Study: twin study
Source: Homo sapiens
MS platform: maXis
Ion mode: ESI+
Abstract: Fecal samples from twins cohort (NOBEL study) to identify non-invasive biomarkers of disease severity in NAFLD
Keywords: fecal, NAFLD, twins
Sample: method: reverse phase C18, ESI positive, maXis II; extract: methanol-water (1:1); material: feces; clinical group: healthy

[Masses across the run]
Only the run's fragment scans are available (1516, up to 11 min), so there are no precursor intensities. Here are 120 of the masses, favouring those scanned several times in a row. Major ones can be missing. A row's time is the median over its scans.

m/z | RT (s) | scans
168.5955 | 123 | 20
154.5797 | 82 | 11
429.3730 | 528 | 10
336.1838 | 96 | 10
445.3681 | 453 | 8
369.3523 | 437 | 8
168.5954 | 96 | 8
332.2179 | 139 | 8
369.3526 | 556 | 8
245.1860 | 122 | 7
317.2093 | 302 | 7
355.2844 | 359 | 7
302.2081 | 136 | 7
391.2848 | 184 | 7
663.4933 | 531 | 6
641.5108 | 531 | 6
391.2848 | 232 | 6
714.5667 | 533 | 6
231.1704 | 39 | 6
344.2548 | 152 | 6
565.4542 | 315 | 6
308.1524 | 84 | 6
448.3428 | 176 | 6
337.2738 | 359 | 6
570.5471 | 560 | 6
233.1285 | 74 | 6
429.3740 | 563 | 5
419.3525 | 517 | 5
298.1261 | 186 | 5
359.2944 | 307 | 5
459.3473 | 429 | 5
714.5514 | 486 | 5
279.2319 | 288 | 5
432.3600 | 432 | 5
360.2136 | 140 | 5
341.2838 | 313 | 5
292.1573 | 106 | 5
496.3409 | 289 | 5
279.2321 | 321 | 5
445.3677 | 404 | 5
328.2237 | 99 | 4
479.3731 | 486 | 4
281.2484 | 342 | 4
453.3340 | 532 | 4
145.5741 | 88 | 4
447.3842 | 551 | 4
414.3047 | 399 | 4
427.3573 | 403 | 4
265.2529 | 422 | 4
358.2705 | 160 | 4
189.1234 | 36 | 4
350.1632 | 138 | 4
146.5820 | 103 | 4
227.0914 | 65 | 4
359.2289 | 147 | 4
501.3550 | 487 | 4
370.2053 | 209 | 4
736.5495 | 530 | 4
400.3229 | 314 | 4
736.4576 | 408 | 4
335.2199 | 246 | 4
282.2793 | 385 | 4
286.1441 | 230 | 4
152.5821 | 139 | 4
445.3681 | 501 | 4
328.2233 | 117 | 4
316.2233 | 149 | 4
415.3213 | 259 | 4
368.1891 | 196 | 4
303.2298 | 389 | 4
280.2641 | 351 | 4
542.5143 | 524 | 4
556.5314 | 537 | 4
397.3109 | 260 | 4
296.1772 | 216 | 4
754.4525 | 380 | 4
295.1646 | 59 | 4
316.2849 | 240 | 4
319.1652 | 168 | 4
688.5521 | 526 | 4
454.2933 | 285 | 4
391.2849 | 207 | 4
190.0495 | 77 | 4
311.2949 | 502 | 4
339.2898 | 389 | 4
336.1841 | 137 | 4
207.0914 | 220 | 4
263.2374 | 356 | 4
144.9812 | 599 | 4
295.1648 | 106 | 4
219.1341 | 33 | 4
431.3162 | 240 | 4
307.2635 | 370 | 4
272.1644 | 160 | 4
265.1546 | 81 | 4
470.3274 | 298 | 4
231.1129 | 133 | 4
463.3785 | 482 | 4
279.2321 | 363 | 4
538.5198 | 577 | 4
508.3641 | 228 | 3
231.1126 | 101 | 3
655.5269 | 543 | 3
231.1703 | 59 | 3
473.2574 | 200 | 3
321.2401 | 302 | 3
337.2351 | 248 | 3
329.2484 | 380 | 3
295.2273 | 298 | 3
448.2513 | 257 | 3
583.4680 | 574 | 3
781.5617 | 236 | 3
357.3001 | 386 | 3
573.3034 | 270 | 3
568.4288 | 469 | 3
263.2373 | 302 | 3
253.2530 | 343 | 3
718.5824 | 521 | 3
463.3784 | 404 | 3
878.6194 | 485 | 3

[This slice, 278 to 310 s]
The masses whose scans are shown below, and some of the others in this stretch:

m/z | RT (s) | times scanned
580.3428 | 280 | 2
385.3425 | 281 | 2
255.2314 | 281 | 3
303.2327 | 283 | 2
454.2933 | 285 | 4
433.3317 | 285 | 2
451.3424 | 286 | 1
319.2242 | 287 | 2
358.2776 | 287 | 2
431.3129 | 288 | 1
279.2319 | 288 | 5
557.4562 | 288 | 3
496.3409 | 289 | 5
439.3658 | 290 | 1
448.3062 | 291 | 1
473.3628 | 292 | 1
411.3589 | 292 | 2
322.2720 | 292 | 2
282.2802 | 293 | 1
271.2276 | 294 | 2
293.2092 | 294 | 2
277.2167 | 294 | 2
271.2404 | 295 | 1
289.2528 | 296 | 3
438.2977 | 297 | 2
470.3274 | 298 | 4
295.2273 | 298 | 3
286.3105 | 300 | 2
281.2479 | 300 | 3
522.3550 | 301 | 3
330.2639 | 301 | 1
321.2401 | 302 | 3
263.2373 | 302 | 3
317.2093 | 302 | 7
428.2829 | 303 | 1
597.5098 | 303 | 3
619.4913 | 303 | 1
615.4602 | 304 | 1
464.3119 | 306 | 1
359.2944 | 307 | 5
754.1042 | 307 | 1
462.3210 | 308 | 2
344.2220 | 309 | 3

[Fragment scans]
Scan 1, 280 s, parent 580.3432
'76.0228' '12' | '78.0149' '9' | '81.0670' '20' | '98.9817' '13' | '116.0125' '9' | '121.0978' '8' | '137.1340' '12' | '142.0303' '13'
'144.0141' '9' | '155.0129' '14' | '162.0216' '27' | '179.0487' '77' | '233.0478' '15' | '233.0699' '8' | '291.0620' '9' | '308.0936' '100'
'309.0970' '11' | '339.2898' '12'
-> Tentatively CC(C)=CCCC(C)=CCCC(C)=CCCC(C)=CCSCC(NC(=O)CCC(N)C(=O)O)C(=O)NCC(=O)O or a related isomer (C30H49N3O6S, [M+H]+). A better scan would help confirm this. (p = 0.57).
Assigned peaks: 162.0216 C5H8NO3S+ | 233.0478 C9H13O5S+ | 233.0699 C15H9N2O+ | 308.0936 C15H18NO4S+ | 339.2898 C24H37N+•

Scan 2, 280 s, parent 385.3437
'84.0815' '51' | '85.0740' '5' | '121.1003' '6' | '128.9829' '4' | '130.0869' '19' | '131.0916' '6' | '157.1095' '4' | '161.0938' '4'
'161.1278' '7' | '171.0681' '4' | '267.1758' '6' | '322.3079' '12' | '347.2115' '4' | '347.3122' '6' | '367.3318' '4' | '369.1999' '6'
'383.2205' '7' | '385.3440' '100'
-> By mass alone: 161.1278 C7H17N2O2+, 121.1003 C9H13+. Formula: undetermined. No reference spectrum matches.

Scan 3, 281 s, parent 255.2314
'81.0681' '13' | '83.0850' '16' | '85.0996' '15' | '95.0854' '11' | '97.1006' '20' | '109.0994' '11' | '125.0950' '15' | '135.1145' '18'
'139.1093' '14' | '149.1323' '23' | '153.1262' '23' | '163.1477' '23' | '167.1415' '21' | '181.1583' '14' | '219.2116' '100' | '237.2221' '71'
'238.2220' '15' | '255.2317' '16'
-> The ion is C16H31O2+. A better scan would help confirm this.

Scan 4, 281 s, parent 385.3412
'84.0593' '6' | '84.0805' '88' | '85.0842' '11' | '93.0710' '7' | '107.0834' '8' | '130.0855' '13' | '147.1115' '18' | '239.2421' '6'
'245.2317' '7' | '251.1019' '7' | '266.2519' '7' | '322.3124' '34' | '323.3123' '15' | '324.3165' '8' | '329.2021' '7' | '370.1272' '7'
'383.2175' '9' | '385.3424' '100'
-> Tentatively Lys-C16:0, CCCCCCCCCCCCCCCC(=O)NC(CCCCN)C(=O)O or a related isomer (C22H44N2O3, [M+H]+). (p = 0.55).
Assigned peaks: 84.0805 C5H10N+ | 130.0855 C6H12NO2+ | 147.1115 C6H15N2O2+ | 385.3424 C22H45N2O3+ (precursor)
Ranked candidates for C22H44N2O3 [M+H]+: Lys-C16:0, CCCCCCCCCCCCCCCC(=O)NC(CCCCN)C(=O)O, p=0.18 | something else, p=0.82

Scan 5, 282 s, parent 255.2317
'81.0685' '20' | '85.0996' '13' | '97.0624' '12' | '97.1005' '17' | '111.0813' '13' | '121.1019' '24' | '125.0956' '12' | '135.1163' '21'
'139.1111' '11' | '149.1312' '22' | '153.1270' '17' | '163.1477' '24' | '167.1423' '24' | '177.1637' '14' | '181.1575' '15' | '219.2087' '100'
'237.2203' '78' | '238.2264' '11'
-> The ion is C16H31O2+. A better scan would help confirm this.

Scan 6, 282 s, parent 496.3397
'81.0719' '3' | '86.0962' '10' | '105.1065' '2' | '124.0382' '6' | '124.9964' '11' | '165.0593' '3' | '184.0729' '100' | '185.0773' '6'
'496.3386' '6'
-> The ion is C24H51NO7P+. (p = 1.00). Class: Glycerophospholipids.
Assigned peaks: 86.0962 C5H12N+ | 124.0382 C6H6NO2+ | 184.0729 C5H15NO4P+ | 496.3386 C24H51NO7P+ (precursor)

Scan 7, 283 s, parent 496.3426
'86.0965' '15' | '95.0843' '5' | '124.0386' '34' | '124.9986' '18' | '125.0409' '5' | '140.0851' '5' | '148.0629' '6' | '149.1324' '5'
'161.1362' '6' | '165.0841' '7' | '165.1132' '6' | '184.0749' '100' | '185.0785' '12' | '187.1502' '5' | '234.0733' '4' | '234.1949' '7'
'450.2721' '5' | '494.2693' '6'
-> By mass alone: 149.1324 C11H17+, 124.0386 C6H6NO2+, 86.0965 C5H12N+. Formula: undetermined. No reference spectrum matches.

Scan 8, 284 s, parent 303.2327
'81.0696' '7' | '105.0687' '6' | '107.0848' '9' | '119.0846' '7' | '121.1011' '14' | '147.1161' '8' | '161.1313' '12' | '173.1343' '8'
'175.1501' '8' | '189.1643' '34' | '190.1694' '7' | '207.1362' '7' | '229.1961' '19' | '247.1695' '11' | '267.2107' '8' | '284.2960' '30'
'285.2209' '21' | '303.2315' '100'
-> The ion is C20H31O2+.

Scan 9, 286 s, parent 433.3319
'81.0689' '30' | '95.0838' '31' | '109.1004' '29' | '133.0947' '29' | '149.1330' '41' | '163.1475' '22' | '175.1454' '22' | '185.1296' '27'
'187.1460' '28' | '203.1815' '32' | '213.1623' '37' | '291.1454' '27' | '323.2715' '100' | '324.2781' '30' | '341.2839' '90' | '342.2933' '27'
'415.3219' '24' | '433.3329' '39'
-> The ion is C27H45O4+. Some main peaks are unassigned, so the spectrum may be mixed.

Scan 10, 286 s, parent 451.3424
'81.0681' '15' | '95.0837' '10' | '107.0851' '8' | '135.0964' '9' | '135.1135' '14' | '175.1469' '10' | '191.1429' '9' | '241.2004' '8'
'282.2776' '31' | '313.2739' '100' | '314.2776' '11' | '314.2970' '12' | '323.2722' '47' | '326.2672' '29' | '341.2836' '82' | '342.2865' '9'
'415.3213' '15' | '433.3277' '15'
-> The ion is C27H47O5+. (p = 0.95). Class: Steroids and steroid derivatives.
Assigned peaks: 107.0851 C8H11+ | 175.1469 C13H19+ | 191.1429 C13H19O+ | 313.2739 C19H37O3+ | 314.2970 C23H38+• | 323.2722 C24H35+ | 341.2836 C24H37O+
Ranked candidates for C27H46O5 [M+H]+: CC(CCC(=O)OCC(O)CO)C1CCC2C3CCC4CC(O)CCC4(C)C3CCC12C (in silico), p=0.12 | COCCOC(=O)CCC(C)C1CCC2C3C(O)CC4CC(O)CCC4(C)C3CCC12C, p=0.08 | 28-Norcastasterone, CC(C)CC(O)C(O)C(C)C1CCC2C3CC(=O)C4CC(O)C(O)CC4(C)C3CCC12C, p=0.04 | something else, p=0.76

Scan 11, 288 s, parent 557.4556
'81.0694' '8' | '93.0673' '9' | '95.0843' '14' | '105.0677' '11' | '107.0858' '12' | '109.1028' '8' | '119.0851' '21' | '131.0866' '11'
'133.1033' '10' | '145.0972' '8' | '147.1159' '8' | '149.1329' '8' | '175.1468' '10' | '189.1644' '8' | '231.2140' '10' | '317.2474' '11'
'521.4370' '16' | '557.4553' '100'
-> Ion formula probably C36H61O4+. A better scan would help confirm this.

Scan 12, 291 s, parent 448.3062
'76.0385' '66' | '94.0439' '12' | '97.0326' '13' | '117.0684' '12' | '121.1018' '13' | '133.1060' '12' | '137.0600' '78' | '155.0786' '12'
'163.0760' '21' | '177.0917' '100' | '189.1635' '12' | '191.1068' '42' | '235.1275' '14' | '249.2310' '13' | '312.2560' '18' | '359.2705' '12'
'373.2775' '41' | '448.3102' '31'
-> Ion formula probably C26H42NO5+.

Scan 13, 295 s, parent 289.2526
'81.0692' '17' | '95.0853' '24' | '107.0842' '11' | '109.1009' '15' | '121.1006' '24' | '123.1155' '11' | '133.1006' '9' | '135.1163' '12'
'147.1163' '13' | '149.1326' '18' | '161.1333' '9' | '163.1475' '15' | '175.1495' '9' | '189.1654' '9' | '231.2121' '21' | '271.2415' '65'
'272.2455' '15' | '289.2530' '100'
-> The ion is C20H33O+. (p = 1.00).
Assigned peaks: 81.0692 C6H9+ | 95.0853 C7H11+ | 107.0842 C8H11+ | 109.1009 C8H13+ | 121.1006 C9H13+ | 123.1155 C9H15+ | 133.1006 C10H13+ | 135.1163 C10H15+ | 147.1163 C11H15+ | 149.1326 C11H17+ | 163.1475 C12H19+ | 271.2415 C20H31+ | 289.2530 C20H33O+ (precursor)

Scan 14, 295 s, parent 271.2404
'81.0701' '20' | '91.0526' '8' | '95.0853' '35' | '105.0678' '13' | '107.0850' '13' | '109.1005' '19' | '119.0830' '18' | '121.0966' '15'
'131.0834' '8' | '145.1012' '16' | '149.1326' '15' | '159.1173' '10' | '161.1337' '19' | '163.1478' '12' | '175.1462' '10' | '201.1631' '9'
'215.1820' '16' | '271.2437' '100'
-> By mass alone: 163.1478 C12H19+, 149.1326 C11H17+, 145.1012 C11H13+, 109.1005 C8H13+, 107.0850 C8H11+, 95.0853 C7H11+, 81.0701 C6H9+. Formula: undetermined. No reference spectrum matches.

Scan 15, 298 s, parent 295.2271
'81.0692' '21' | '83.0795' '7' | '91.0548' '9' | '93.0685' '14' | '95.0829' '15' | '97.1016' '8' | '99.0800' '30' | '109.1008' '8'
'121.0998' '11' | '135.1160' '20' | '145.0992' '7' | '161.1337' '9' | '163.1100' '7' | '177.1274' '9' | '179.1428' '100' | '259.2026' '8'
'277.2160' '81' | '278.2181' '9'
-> Lipid FA 18:3;O (C18H30O3, [M+H]+), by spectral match. The places of the oxygens and of any double bond are not determined. Compound class: fatty acid.
Assigned peaks: 81.0692 C6H9+ | 91.0548 C7H7+ | 97.1016 C7H13+ | 99.0800 C6H11O+ | 109.1008 C8H13+ | 121.0998 C9H13+ | 135.1160 C10H15+ | 177.1274 C12H17O+ | 179.1428 C12H19O+ | 277.2160 C18H29O2+

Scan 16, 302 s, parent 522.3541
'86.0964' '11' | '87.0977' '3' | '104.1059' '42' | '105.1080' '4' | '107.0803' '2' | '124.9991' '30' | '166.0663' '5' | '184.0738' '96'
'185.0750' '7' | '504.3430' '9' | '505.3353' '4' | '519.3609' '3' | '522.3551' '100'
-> Level 3: LPC 18:1 | C26H52NO7P | [M+H]+.
Assigned peaks: 86.0964 C5H12N+ | 104.1059 C5H14NO+ | 124.9991 C2H6O4P+ | 504.3430 C26H51NO6P+ | 522.3551 C26H53NO7P+ (precursor)

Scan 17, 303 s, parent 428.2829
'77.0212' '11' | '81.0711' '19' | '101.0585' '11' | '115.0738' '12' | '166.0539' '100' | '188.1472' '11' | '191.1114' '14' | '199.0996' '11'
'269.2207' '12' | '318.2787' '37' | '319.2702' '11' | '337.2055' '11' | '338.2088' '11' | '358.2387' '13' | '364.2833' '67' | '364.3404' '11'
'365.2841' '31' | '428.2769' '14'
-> Ion formula probably C23H42NO4S+.

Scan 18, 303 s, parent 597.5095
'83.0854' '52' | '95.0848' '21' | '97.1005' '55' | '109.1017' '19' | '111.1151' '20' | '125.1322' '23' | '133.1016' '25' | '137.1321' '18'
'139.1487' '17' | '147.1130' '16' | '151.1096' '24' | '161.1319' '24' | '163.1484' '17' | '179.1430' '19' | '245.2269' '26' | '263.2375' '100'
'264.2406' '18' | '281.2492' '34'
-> Ion formula probably C36H69O6+. A better scan would help confirm this.

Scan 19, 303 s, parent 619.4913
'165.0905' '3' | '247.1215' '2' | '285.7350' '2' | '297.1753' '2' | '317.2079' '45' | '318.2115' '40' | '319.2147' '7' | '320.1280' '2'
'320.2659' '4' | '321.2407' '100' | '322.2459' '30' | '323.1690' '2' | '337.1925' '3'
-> The ion is C36H68NaO6+. (p = 0.93).
Assigned peaks: 317.2079 C18H30NaO3+ | 321.2407 C20H33O3+

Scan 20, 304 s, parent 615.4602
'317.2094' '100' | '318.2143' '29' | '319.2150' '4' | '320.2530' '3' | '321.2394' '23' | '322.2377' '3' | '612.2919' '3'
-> Ion formula probably C36H64NaO6+.
Assigned peaks: 317.2094 C20H29O3+ | 321.2394 C18H34NaO3+

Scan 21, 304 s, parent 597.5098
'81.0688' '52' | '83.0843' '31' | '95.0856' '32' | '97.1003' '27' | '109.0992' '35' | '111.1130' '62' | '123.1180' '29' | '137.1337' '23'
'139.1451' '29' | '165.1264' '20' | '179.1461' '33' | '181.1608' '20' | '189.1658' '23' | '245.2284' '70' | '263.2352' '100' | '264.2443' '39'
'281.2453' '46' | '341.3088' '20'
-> Ion formula probably C36H69O6+.

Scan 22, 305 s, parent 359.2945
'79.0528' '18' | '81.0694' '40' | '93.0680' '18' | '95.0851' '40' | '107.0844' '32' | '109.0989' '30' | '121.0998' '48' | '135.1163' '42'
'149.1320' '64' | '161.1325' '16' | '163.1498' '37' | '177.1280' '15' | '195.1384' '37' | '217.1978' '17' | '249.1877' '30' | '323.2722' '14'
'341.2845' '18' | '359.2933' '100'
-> The ion is C24H39O2+. A better scan would help confirm this.

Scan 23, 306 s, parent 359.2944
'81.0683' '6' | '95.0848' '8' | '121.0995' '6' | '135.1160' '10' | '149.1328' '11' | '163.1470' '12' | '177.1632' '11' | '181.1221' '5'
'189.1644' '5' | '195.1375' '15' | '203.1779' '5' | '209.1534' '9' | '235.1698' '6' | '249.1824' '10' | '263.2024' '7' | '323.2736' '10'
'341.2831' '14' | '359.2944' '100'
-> [M+H-H2O]+ of C24H40O3; best candidate, uncertain: Lithocholic acid, CC(CCC(=O)O)C1CCC2C3CCC4CC(O)CCC4(C)C3CCC12C. (p = 0.52). Class: Steroids and steroid derivatives.
Assigned peaks: 95.0848 C7H11+ | 135.1160 C10H15+ | 149.1328 C11H17+ | 163.1470 C12H19+ | 177.1632 C13H21+ | 181.1221 C11H17O2+ | 195.1375 C12H19O2+ | 203.1779 C15H23+ | 209.1534 C13H21O2+ | 341.2831 C24H37O+ | 359.2944 C24H39O2+ (precursor)
Ranked candidates for C24H40O3 [M+H-H2O]+: Lithocholic acid, CC(CCC(=O)O)C1CCC2C3CCC4CC(O)CCC4(C)C3CCC12C, p=0.52 | CC(CCC(=O)O)C1CCC2C3CCC4(O)CCCCC4(C)C3CCC12C, p=0.04 | CC(CCC(=O)O)C1CCC2C3CCC4CCCC(O)C4(C)C3CCC12C, p=0.04 | something else, p=0.40

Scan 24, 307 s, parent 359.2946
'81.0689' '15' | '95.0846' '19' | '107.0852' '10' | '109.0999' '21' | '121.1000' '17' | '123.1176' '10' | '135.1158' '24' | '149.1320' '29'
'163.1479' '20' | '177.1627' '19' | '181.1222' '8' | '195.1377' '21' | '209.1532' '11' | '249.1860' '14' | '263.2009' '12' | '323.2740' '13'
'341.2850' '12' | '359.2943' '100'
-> [M+H-H2O]+ of C24H40O3; best candidate, uncertain: Lithocholic acid, CC(CCC(=O)O)C1CCC2C3CCC4CC(O)CCC4(C)C3CCC12C. (p = 0.59). Class: Steroids and steroid derivatives.
Assigned peaks: 81.0689 C6H9+ | 95.0846 C7H11+ | 107.0852 C8H11+ | 109.0999 C8H13+ | 121.1000 C9H13+ | 135.1158 C10H15+ | 149.1320 C11H17+ | 163.1479 C12H19+ | 177.1627 C13H21+ | 181.1222 C11H17O2+ | 195.1377 C12H19O2+ | 209.1532 C13H21O2+ | 359.2943 C24H39O2+ (precursor)
Ranked candidates for C24H40O3 [M+H-H2O]+: Lithocholic acid, CC(CCC(=O)O)C1CCC2C3CCC4CC(O)CCC4(C)C3CCC12C, p=0.59 | CC(CCC(=O)O)C1CCC2C3CCC4CCCC(O)C4(C)C3CCC12C, p=0.04 | 7alpha-Hydroxy-5beta-cholan-24-oic Acid, CC(CCC(=O)O)C1CCC2C3C(O)CC4CCCCC4(C)C3CCC12C, p=0.03 | something else, p=0.34

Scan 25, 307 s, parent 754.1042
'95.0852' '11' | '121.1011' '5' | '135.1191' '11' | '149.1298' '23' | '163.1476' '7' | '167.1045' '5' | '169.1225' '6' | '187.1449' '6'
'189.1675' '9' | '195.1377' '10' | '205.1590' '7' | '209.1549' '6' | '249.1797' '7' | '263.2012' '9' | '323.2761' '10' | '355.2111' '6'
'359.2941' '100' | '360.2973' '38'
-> By mass alone: 163.1476 C12H19+, 121.1011 C9H13+, 95.0852 C7H11+. Formula: undetermined. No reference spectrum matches.

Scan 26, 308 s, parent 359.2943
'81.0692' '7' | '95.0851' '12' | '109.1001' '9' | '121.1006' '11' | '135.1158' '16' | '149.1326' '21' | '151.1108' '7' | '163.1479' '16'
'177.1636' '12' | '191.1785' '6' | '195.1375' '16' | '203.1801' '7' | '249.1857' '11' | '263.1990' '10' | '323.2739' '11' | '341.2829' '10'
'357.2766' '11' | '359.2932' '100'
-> The ion is C24H39O2+. (p = 1.00).
Assigned peaks: 81.0692 C6H9+ | 95.0851 C7H11+ | 109.1001 C8H13+ | 121.1006 C9H13+ | 135.1158 C10H15+ | 149.1326 C11H17+ | 151.1108 C10H15O+ | 163.1479 C12H19+ | 177.1636 C13H21+ | 191.1785 C14H23+ | 195.1375 C12H19O2+ | 263.1990 C17H27O2+ | 341.2829 C24H37O+ | 359.2932 C24H39O2+ (precursor)

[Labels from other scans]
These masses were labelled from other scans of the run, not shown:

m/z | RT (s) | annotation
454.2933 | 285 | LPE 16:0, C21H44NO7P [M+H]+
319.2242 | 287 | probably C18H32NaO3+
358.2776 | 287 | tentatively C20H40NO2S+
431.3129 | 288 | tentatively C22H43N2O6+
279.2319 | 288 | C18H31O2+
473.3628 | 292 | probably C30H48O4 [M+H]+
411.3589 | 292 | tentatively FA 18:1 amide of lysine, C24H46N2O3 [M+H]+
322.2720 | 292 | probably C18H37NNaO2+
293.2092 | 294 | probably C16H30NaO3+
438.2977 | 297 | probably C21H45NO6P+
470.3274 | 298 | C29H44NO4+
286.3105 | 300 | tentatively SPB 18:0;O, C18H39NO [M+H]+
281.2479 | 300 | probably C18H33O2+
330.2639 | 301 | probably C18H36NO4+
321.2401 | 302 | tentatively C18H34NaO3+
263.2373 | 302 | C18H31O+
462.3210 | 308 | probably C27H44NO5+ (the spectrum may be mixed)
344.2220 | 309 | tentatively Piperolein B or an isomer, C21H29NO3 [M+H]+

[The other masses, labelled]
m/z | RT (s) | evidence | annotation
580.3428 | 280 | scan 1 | tentatively CC(C)=CCCC(C)=CCCC(C)=CCCC(C)=CCSCC(NC(=O)CCC(N)C(=O)O)C(=O)NCC(=O)O or an isomer, C30H49N3O6S [M+H]+
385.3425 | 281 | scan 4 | tentatively Lys-C16:0 or an isomer, C22H44N2O3 [M+H]+
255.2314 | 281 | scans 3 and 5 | probably C16H31O2+
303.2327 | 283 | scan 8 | probably C20H31O2+
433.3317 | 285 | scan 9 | probably C27H45O4+ (the spectrum may be mixed)
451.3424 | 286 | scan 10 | C27H47O5+
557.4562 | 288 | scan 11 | tentatively C36H61O4+
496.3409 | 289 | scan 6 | C24H51NO7P+
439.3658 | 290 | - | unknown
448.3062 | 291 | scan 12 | tentatively C26H42NO5+
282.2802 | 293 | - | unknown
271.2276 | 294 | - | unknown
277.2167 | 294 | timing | probably [M+H-H2O]+ of the molecule that gives 295.2273 (putatively FA 18:3;O)
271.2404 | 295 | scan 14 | unknown
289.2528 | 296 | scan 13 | C20H33O+
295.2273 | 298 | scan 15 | putatively FA 18:3;O, C18H30O3 [M+H]+
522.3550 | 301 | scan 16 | LPC 18:1, C26H52NO7P [M+H]+
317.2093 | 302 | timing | probably [M+Na]+ of the molecule that gives 295.2273 (putatively FA 18:3;O)
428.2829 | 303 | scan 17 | tentatively C23H42NO4S+
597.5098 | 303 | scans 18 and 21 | tentatively C36H69O6+
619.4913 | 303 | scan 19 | C36H68NaO6+
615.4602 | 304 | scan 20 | tentatively C36H64NaO6+
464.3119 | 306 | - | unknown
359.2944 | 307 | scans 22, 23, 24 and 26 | tentatively Lithocholic acid, C24H40O3 [M+H-H2O]+
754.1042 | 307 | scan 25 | unknown

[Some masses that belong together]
- At 298 s, 3 masses probably come from one molecule, putatively FA 18:3;O (C18H30O3): 295.2273 [M+H]+, 317.2093 [M+Na]+ and 277.2167 [M+H-H2O]+.